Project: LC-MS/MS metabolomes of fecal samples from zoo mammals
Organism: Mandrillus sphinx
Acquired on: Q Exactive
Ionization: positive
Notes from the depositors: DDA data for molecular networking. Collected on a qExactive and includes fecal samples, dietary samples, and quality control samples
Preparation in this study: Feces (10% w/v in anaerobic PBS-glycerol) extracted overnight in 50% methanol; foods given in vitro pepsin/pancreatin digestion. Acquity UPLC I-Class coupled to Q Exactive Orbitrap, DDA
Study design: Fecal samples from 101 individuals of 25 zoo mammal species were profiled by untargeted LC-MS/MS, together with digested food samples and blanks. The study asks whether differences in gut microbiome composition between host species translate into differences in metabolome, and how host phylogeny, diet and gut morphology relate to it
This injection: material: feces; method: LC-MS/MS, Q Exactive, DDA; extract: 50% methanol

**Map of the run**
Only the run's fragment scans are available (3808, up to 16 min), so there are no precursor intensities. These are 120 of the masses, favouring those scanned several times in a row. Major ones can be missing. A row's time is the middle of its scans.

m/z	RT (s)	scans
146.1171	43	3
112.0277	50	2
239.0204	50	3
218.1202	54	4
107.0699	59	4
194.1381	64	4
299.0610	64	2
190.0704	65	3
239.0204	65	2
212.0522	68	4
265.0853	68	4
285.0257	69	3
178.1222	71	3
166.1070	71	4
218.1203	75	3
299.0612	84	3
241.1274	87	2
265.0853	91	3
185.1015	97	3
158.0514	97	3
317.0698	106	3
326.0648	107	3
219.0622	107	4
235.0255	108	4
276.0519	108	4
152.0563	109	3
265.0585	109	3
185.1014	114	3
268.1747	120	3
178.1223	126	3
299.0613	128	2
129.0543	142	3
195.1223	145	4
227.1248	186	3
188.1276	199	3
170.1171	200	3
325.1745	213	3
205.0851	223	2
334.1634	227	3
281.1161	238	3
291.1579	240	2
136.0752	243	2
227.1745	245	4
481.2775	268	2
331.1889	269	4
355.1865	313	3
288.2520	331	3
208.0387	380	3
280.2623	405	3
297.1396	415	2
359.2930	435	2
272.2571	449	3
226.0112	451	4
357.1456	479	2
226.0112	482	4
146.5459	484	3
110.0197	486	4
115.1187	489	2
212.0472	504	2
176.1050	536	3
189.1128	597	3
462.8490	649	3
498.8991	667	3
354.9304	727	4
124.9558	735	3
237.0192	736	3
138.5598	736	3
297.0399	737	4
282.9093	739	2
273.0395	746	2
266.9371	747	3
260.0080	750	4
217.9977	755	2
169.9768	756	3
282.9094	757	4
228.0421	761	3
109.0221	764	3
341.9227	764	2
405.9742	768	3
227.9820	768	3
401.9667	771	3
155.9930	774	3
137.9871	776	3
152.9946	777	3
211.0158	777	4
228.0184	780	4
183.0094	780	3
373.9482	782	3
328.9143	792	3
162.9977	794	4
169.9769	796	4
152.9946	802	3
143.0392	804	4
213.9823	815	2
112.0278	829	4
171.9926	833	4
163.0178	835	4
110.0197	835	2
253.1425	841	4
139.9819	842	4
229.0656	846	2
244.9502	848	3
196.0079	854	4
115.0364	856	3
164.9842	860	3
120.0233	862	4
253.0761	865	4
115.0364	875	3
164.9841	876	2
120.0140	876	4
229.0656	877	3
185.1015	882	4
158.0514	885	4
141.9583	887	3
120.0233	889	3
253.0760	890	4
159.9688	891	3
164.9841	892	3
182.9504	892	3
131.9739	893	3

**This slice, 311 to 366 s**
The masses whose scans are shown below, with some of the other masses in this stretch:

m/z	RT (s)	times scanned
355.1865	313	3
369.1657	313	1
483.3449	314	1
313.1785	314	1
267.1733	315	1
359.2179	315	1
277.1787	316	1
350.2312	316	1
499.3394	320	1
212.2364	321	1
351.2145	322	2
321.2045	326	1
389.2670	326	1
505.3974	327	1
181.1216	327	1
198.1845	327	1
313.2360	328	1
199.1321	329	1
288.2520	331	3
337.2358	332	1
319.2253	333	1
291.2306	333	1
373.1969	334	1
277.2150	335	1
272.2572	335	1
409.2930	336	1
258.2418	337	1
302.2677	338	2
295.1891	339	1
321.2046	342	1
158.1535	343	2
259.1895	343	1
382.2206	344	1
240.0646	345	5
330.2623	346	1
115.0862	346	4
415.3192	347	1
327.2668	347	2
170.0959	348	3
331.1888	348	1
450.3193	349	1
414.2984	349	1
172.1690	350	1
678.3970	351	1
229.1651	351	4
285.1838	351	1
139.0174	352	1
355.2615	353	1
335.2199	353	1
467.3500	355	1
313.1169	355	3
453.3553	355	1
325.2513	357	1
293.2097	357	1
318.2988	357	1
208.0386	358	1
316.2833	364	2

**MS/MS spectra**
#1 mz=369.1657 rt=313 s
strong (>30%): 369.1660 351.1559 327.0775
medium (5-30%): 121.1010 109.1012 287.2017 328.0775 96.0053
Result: Best ion formula, uncertain: C20H26NaO5+. Confidence 0.71.
Annotated peaks:
369.1660 C20H26NaO5+ precursor
351.1559 C20H24NaO4+
121.1010 C9H13+
109.1012 C8H13+

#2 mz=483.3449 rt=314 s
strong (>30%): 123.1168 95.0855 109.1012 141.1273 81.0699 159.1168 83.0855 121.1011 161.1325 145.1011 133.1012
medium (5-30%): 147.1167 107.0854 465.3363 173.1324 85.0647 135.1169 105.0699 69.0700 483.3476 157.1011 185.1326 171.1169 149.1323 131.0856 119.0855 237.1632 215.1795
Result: Level 3: related to the [M+H-H2O]+ ion of enoxolone, CC1(C(=O)O)CCC2(C)CCC3(C)C(=CC(=O)C4C5(C)CCC(O)C(C)(C)C5CCC43C)C2C1, with +CH2O (+30.0106 Da). That gives C31H47O4+. The formula is firmer than the structure.
Annotated peaks:
483.3476 C31H47O4+ precursor
465.3363 C31H45O3+
185.1326 C14H17+
173.1324 C13H17+
171.1169 C13H15+
161.1325 C12H17+
159.1168 C12H15+
157.1011 C12H13+
149.1323 C11H17+
147.1167 C11H15+
145.1011 C11H13+
135.1169 C10H15+
133.1012 C10H13+
131.0856 C10H11+
123.1168 C9H15+
121.1011 C9H13+
119.0855 C9H11+
109.1012 C8H13+
107.0854 C8H11+
105.0699 C8H9+
95.0855 C7H11+
85.0647 C5H9O+
83.0855 C6H11+
81.0699 C6H9+
69.0700 C5H9+

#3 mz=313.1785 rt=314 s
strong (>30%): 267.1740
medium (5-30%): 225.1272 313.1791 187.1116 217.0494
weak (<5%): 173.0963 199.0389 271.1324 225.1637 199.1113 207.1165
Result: The ion is C20H25O3+. Confidence 1.00.
Annotated peaks:
313.1791 C20H25O3+ precursor
267.1740 C19H23O+
225.1272 C16H17O+
187.1116 C13H15O+

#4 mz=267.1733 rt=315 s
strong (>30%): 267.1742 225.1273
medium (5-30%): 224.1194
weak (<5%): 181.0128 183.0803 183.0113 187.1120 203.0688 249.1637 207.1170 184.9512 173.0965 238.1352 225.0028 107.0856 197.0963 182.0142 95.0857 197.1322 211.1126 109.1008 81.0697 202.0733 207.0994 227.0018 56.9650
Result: Best ion formula, uncertain: C19H23O+. Possibly formed in the source. Confidence 0.73.
Annotated peaks:
267.1742 C19H23O+ precursor
249.1637 C19H21+
225.1273 C16H17O+
224.1194 C16H16O+•
207.1170 C16H15+
187.1120 C13H15O+
183.0803 C13H11O+
173.0965 C12H13O+

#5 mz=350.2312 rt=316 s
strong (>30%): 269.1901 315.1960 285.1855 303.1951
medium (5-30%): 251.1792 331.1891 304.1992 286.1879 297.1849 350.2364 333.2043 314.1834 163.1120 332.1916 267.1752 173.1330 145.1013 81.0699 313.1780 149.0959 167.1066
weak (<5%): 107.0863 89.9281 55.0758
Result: C20H32NO4+; most likely C20H28O4 as [M+NH4]+. No structure assigned. Confidence 0.99.
Annotated peaks:
350.2364 C20H32NO4+ precursor
315.1960 C20H27O3+
303.1951 C19H27O3+
297.1849 C20H25O2+
285.1855 C19H25O2+
269.1901 C19H25O+
267.1752 C19H23O+
251.1792 C19H23+
173.1330 C13H17+
167.1066 C10H15O2+
163.1120 C11H15O+
149.0959 C10H13O+
145.1013 C11H13+
107.0863 C8H11+
81.0699 C6H9+
Structure candidates for C20H28O4 [M+NH4]+, most likely first:
0.27 CC(C)(O)c1ccc2c(c1)C(O)CC1C(C)(C(=O)O)CCCC21C
0.07 9-Hydroxy-15-oxokaur-16-en-19-oic acid, C=C1C(=O)C23CCC4C(C)(C(=O)O)CCCC4(C)C2(O)CCC1C3
0.07 C=C1C(=O)C23CCC4C(C)(C(=O)O)CCCC4(C)C2C(O)CC1C3
0.06 C=C1CC23CCC1CC2C12CCCC(C)(CO)C1C(OC2=O)C3O
0.03 CC12CCC3C4(C)CCCC5(C)C(=O)OC(C54)C(O)C3(CC1=O)C2
0.50 other

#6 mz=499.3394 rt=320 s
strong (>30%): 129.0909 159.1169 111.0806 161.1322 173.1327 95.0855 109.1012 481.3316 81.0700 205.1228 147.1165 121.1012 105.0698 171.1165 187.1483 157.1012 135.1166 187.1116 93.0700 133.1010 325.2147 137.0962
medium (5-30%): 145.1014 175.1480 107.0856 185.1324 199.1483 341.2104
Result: The ion is C31H47O5+. Confidence 0.94. Class: Prenol lipids.
Annotated peaks:
481.3316 C31H45O4+
341.2104 C22H29O3+
205.1228 C13H17O2+
199.1483 C15H19+
187.1483 C14H19+
187.1116 C13H15O+
185.1324 C14H17+
175.1480 C13H19+
173.1327 C13H17+
171.1165 C13H15+
161.1322 C12H17+
159.1169 C12H15+
157.1012 C12H13+
147.1165 C11H15+
145.1014 C11H13+
137.0962 C9H13O+
135.1166 C10H15+
133.1010 C10H13+
129.0909 C7H13O2+
121.1012 C9H13+
111.0806 C7H11O+
109.1012 C8H13+
107.0856 C8H11+
105.0698 C8H9+
95.0855 C7H11+
93.0700 C7H9+
81.0700 C6H9+

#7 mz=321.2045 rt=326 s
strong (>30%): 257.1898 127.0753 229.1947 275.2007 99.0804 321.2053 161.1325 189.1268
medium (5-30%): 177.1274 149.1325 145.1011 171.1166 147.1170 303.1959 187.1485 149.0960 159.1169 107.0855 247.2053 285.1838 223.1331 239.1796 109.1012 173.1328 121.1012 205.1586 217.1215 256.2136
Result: C19H29O4+; most likely C19H28O4 as [M+H]+. No structure assigned. Confidence 0.71.
Annotated peaks:
321.2053 C19H29O4+ precursor
303.1959 C19H27O3+
285.1838 C19H25O2+
275.2007 C18H27O2+
257.1898 C18H25O+
247.2053 C17H27O+
239.1796 C18H23+
229.1947 C17H25+
223.1331 C13H19O3+
217.1215 C14H17O2+
205.1586 C14H21O+
189.1268 C13H17O+
187.1485 C14H19+
177.1274 C12H17O+
173.1328 C13H17+
171.1166 C13H15+
161.1325 C12H17+
159.1169 C12H15+
149.1325 C11H17+
149.0960 C10H13O+
147.1170 C11H15+
145.1011 C11H13+
127.0753 C7H11O2+
121.1012 C9H13+
109.1012 C8H13+
107.0855 C8H11+
99.0804 C6H11O+

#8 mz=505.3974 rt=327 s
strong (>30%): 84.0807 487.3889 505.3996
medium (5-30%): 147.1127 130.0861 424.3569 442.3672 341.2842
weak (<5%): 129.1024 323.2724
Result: C30H53N2O4+; most likely C30H52N2O4 as [M+H]+. No structure assigned. Confidence 0.84. Class: Steroids and steroid derivatives.
Annotated peaks:
505.3996 C30H53N2O4+ precursor
487.3889 C30H51N2O3+
442.3672 C29H48NO2+
424.3569 C29H46NO+
341.2842 C24H37O+
147.1127 C6H15N2O2+
130.0861 C6H12NO2+
84.0807 C5H10N+
Structure candidates for C30H52N2O4 [M+H]+, most likely first:
0.19 N-epsilon-Lithocholyllysine, CC(CCC(=O)NCCCCC(N)C(=O)O)C1CCC2C3CCC4CC(O)CCC4(C)C3CCC12C
0.07 CC(CCC(=O)NC(CCCCN)C(=O)O)C1CCC2C3CCC4CC(O)CCC4(C)C3CCC12C (in silico)
0.74 other

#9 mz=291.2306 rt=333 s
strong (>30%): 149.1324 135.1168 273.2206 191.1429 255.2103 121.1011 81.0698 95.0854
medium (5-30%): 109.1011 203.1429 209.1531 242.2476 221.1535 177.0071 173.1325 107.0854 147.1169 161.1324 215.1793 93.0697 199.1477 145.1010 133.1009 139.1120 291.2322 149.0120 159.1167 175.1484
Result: C19H31O2+; most likely C19H30O2 as [M+H]+. No structure assigned. Confidence 0.71.
Annotated peaks:
291.2322 C19H31O2+ precursor
273.2206 C19H29O+
255.2103 C19H27+
221.1535 C14H21O2+
215.1793 C16H23+
209.1531 C13H21O2+
203.1429 C14H19O+
191.1429 C13H19O+
175.1484 C13H19+
173.1325 C13H17+
161.1324 C12H17+
159.1167 C12H15+
149.1324 C11H17+
147.1169 C11H15+
145.1010 C11H13+
139.1120 C9H15O+
135.1168 C10H15+
133.1009 C10H13+
121.1011 C9H13+
109.1011 C8H13+
107.0854 C8H11+
95.0854 C7H11+
93.0697 C7H9+
81.0698 C6H9+
Structure candidates for C19H30O2 [M+H]+, most likely first:
0.11 androst-5-en-3beta,17beta-diol, CC12CCC(O)CC1=CCC1C2CCC2(C)C(O)CCC12
0.89 other

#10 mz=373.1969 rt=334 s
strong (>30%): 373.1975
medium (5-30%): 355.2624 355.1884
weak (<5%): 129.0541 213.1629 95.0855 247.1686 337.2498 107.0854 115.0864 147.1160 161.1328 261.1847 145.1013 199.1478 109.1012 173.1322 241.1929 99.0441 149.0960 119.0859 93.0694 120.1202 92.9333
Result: C20H30NaO5+; most likely C20H30O5 as [M+Na]+. No structure assigned. Confidence 0.81.
Annotated peaks:
373.1975 C20H30NaO5+ precursor
355.1884 C20H28NaO4+
261.1847 C17H25O2+
247.1686 C16H23O2+
213.1629 C16H21+
199.1478 C15H19+
173.1322 C13H17+
161.1328 C12H17+
149.0960 C10H13O+
147.1160 C11H15+
145.1013 C11H13+
129.0541 C6H9O3+
119.0859 C9H11+
109.1012 C8H13+
107.0854 C8H11+
99.0441 C5H7O2+
95.0855 C7H11+
93.0694 C7H9+

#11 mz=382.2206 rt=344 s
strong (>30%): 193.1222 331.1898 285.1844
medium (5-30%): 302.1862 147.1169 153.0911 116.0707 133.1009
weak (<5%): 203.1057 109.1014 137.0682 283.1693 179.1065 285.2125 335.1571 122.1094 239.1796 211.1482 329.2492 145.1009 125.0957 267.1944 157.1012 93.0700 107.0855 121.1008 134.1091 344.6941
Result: C20H32NO6+; most likely C20H28O6 as [M+NH4]+. No structure assigned. Confidence 0.78.
Annotated peaks:
285.1844 C19H25O2+
203.1057 C13H15O2+
193.1222 C12H17O2+
153.0911 C9H13O2+
147.1169 C11H15+
133.1009 C10H13+
109.1014 C8H13+

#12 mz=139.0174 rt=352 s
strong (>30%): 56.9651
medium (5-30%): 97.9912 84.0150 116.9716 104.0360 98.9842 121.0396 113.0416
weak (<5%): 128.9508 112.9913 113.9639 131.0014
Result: Likely calcium adduct ion: CaC4H7N2O+. Confidence 0.92.

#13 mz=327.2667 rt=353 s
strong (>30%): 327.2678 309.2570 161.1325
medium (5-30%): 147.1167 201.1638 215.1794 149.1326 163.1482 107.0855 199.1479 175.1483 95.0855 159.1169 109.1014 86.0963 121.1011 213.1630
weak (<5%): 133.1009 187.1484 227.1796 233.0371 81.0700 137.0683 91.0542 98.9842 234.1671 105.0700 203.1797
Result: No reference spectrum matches. No confident formula. Precursor loses H2O to 309.2570. Low-mass fragments fit 163.1482 C12H19+, 161.1325 C12H17+, 159.1169 C12H15+, 149.1326 C11H17+, 147.1167 C11H15+, 133.1009 C10H13+, 121.1011 C9H13+, 109.1014 C8H13+, 107.0855 C8H11+, 95.0855 C7H11+, 91.0542 C7H7+, 86.0963 C5H12N+, 81.0700 C6H9+.

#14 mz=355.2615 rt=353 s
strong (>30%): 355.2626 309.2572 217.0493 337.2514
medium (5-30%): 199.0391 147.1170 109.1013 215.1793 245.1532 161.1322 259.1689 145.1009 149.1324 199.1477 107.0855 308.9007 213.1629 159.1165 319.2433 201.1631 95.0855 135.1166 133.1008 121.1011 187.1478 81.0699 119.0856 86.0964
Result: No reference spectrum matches. No confident formula. Precursor loses H2O to 337.2514, CH2O2 to 309.2572. Low-mass fragments fit 161.1322 C12H17+, 159.1165 C12H15+, 149.1324 C11H17+, 147.1170 C11H15+, 145.1009 C11H13+, 135.1166 C10H15+, 133.1008 C10H13+, 121.1011 C9H13+, 119.0856 C9H11+, 109.1013 C8H13+, 107.0855 C8H11+, 95.0855 C7H11+, 86.0964 C5H12N+, 81.0699 C6H9+.

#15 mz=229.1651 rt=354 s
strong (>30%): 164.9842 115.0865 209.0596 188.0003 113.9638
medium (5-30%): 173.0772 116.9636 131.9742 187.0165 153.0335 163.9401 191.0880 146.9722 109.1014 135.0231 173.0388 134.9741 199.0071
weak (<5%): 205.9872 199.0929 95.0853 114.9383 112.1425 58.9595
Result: The ion is C10H21N4O2+. A better scan would help confirm this. Some main peaks are unassigned, so the spectrum may be mixed.

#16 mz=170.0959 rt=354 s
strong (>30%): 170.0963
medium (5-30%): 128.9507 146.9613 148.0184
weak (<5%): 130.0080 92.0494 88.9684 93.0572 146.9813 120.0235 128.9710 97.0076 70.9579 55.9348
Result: Best ion formula, uncertain: C12H12N+.

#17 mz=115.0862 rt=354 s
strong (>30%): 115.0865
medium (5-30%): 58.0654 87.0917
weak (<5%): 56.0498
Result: [M+H]+ of C5H10N2O; best candidate, uncertain: 1,3-Dimethyl-2-imidazolidinone, CN1CCN(C)C1=O. Confidence 0.68.
Annotated peaks:
115.0865 C5H11N2O+ precursor
87.0917 C4H11N2+
58.0654 C3H8N+
56.0498 C3H6N+
Structure candidates for C5H10N2O [M+H]+, most likely first:
0.68 1,3-Dimethyl-2-imidazolidinone, CN1CCN(C)C1=O
0.07 1-methylpiperazin-2-one, CN1CCNCC1=O
0.25 other

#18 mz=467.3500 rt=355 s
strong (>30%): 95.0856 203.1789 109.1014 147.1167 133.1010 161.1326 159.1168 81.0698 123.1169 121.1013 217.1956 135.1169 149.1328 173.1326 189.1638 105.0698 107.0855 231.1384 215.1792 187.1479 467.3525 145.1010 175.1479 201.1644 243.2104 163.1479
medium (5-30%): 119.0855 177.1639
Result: The ion is C31H47O3+. A better scan would help confirm this. Confidence 0.96.
Annotated peaks:
467.3525 C31H47O3+ precursor
243.2104 C18H27+
231.1384 C15H19O2+
217.1956 C16H25+
215.1792 C16H23+
203.1789 C15H23+
201.1644 C15H21+
189.1638 C14H21+
187.1479 C14H19+
177.1639 C13H21+
175.1479 C13H19+
173.1326 C13H17+
163.1479 C12H19+
161.1326 C12H17+
159.1168 C12H15+
149.1328 C11H17+
147.1167 C11H15+
145.1010 C11H13+
135.1169 C10H15+
133.1010 C10H13+
123.1169 C9H15+
121.1013 C9H13+
119.0855 C9H11+
109.1014 C8H13+
107.0855 C8H11+
105.0698 C8H9+
95.0856 C7H11+
81.0698 C6H9+

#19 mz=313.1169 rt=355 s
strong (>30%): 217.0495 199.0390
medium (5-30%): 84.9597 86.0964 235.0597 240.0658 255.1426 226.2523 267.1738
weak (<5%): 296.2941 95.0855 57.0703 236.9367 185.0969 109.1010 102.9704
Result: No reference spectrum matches. Formula candidates: C17H17N2O4+ 0.70. Top candidate: [M+H]+ of C17H16N2O4. If C17H17N2O4+: fragment formulas: 240.0658 C14H10NO3+, 217.0495 C12H9O4+, 199.0390 C12H7O3+.

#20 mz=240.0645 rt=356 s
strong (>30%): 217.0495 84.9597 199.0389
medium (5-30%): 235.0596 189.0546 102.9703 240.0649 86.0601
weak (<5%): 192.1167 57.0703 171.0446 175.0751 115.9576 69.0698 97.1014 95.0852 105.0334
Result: Likely calcium adduct ion: CaC8H14N3O3+. Confidence 0.84.

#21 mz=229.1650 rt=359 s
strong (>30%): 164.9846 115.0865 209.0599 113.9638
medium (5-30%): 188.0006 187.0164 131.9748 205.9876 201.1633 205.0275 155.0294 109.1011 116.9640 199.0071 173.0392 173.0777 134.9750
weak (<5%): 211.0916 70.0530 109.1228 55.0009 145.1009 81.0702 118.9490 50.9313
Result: The ion is C10H21N4O2+. A better scan would help confirm this. Some main peaks are unassigned, so the spectrum may be mixed.

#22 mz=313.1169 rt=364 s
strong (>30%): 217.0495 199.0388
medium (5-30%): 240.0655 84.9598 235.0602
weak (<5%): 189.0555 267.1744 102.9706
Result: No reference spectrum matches. Formula candidates: C17H17N2O4+ 0.68. Top candidate: [M+H]+ of C17H16N2O4. If C17H17N2O4+: fragment formulas: 240.0655 C14H10NO3+, 217.0495 C12H9O4+, 199.0388 C12H7O3+.

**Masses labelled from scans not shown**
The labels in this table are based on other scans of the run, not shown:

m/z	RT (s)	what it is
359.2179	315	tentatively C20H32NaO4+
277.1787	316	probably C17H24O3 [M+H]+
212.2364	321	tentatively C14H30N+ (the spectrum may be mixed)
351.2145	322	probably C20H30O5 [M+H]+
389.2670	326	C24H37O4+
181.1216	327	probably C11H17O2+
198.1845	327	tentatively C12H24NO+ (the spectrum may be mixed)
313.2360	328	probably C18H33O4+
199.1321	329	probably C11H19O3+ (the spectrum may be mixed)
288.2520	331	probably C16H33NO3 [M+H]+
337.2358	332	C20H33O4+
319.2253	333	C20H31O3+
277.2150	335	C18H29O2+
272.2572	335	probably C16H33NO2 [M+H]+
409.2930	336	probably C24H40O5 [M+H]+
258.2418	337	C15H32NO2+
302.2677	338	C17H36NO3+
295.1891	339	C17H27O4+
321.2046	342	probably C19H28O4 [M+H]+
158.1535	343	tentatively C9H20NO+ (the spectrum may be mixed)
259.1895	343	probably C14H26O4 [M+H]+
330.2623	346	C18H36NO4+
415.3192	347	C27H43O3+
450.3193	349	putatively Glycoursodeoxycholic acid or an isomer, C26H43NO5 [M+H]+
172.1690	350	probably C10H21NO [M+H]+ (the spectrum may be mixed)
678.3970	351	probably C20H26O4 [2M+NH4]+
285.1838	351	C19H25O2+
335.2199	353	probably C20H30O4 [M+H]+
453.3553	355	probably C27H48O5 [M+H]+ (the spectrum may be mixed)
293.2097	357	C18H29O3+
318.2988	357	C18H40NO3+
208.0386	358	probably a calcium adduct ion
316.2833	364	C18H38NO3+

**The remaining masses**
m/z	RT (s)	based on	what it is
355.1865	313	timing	probably [M+Na]+ of the molecule that gives 350.2312 (C20H28O4)
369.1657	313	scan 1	tentatively C20H26NaO5+
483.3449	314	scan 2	C31H47O4+
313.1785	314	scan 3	C20H25O3+
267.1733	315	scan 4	tentatively C19H23O+
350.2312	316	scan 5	probably C20H28O4 [M+NH4]+
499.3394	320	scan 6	C31H47O5+
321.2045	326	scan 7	probably C19H28O4 [M+H]+
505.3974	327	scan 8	probably C30H52N2O4 [M+H]+
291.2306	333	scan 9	probably C19H30O2 [M+H]+
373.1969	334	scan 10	probably C20H30O5 [M+Na]+
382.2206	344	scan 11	probably C20H28O6 [M+NH4]+
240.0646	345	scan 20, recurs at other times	probably a calcium adduct ion (perhaps background, or a peak's tail)
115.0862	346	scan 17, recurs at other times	tentatively 1,3-Dimethyl-2-imidazolidinone, C5H10N2O [M+H]+ (perhaps background, or a peak's tail)
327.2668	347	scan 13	unknown
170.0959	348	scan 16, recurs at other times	tentatively C12H12N+ (perhaps background, or a peak's tail)
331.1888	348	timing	probably [M+H]+ of the molecule that gives 678.3970 (C20H26O4)
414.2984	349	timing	probably [M+H-2H2O]+ of the molecule that gives 450.3193 (putatively Glycoursodeoxycholic acid or an isomer)
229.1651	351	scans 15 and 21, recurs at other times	probably C10H21N4O2+ (the spectrum may be mixed) (perhaps background, or a peak's tail)
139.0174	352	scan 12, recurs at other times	probably a calcium adduct ion (perhaps background, or a peak's tail)
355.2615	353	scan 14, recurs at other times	unknown (perhaps background, or a peak's tail)
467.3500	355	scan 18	probably C31H47O3+
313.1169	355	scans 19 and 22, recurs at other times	unknown (perhaps background, or a peak's tail)
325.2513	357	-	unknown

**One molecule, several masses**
- At 316 s, 2 masses probably come from one molecule, C20H28O4: 350.2312 [M+NH4]+ and 355.1865 [M+Na]+.
- At 349 s, 2 masses probably come from one molecule, putatively Glycoursodeoxycholic acid or an isomer (C26H43NO5): 450.3193 [M+H]+ and 414.2984 [M+H-2H2O]+.
- At 351 s, 2 masses probably come from one molecule, C20H26O4: 678.3970 [2M+NH4]+ and 331.1888 [M+H]+.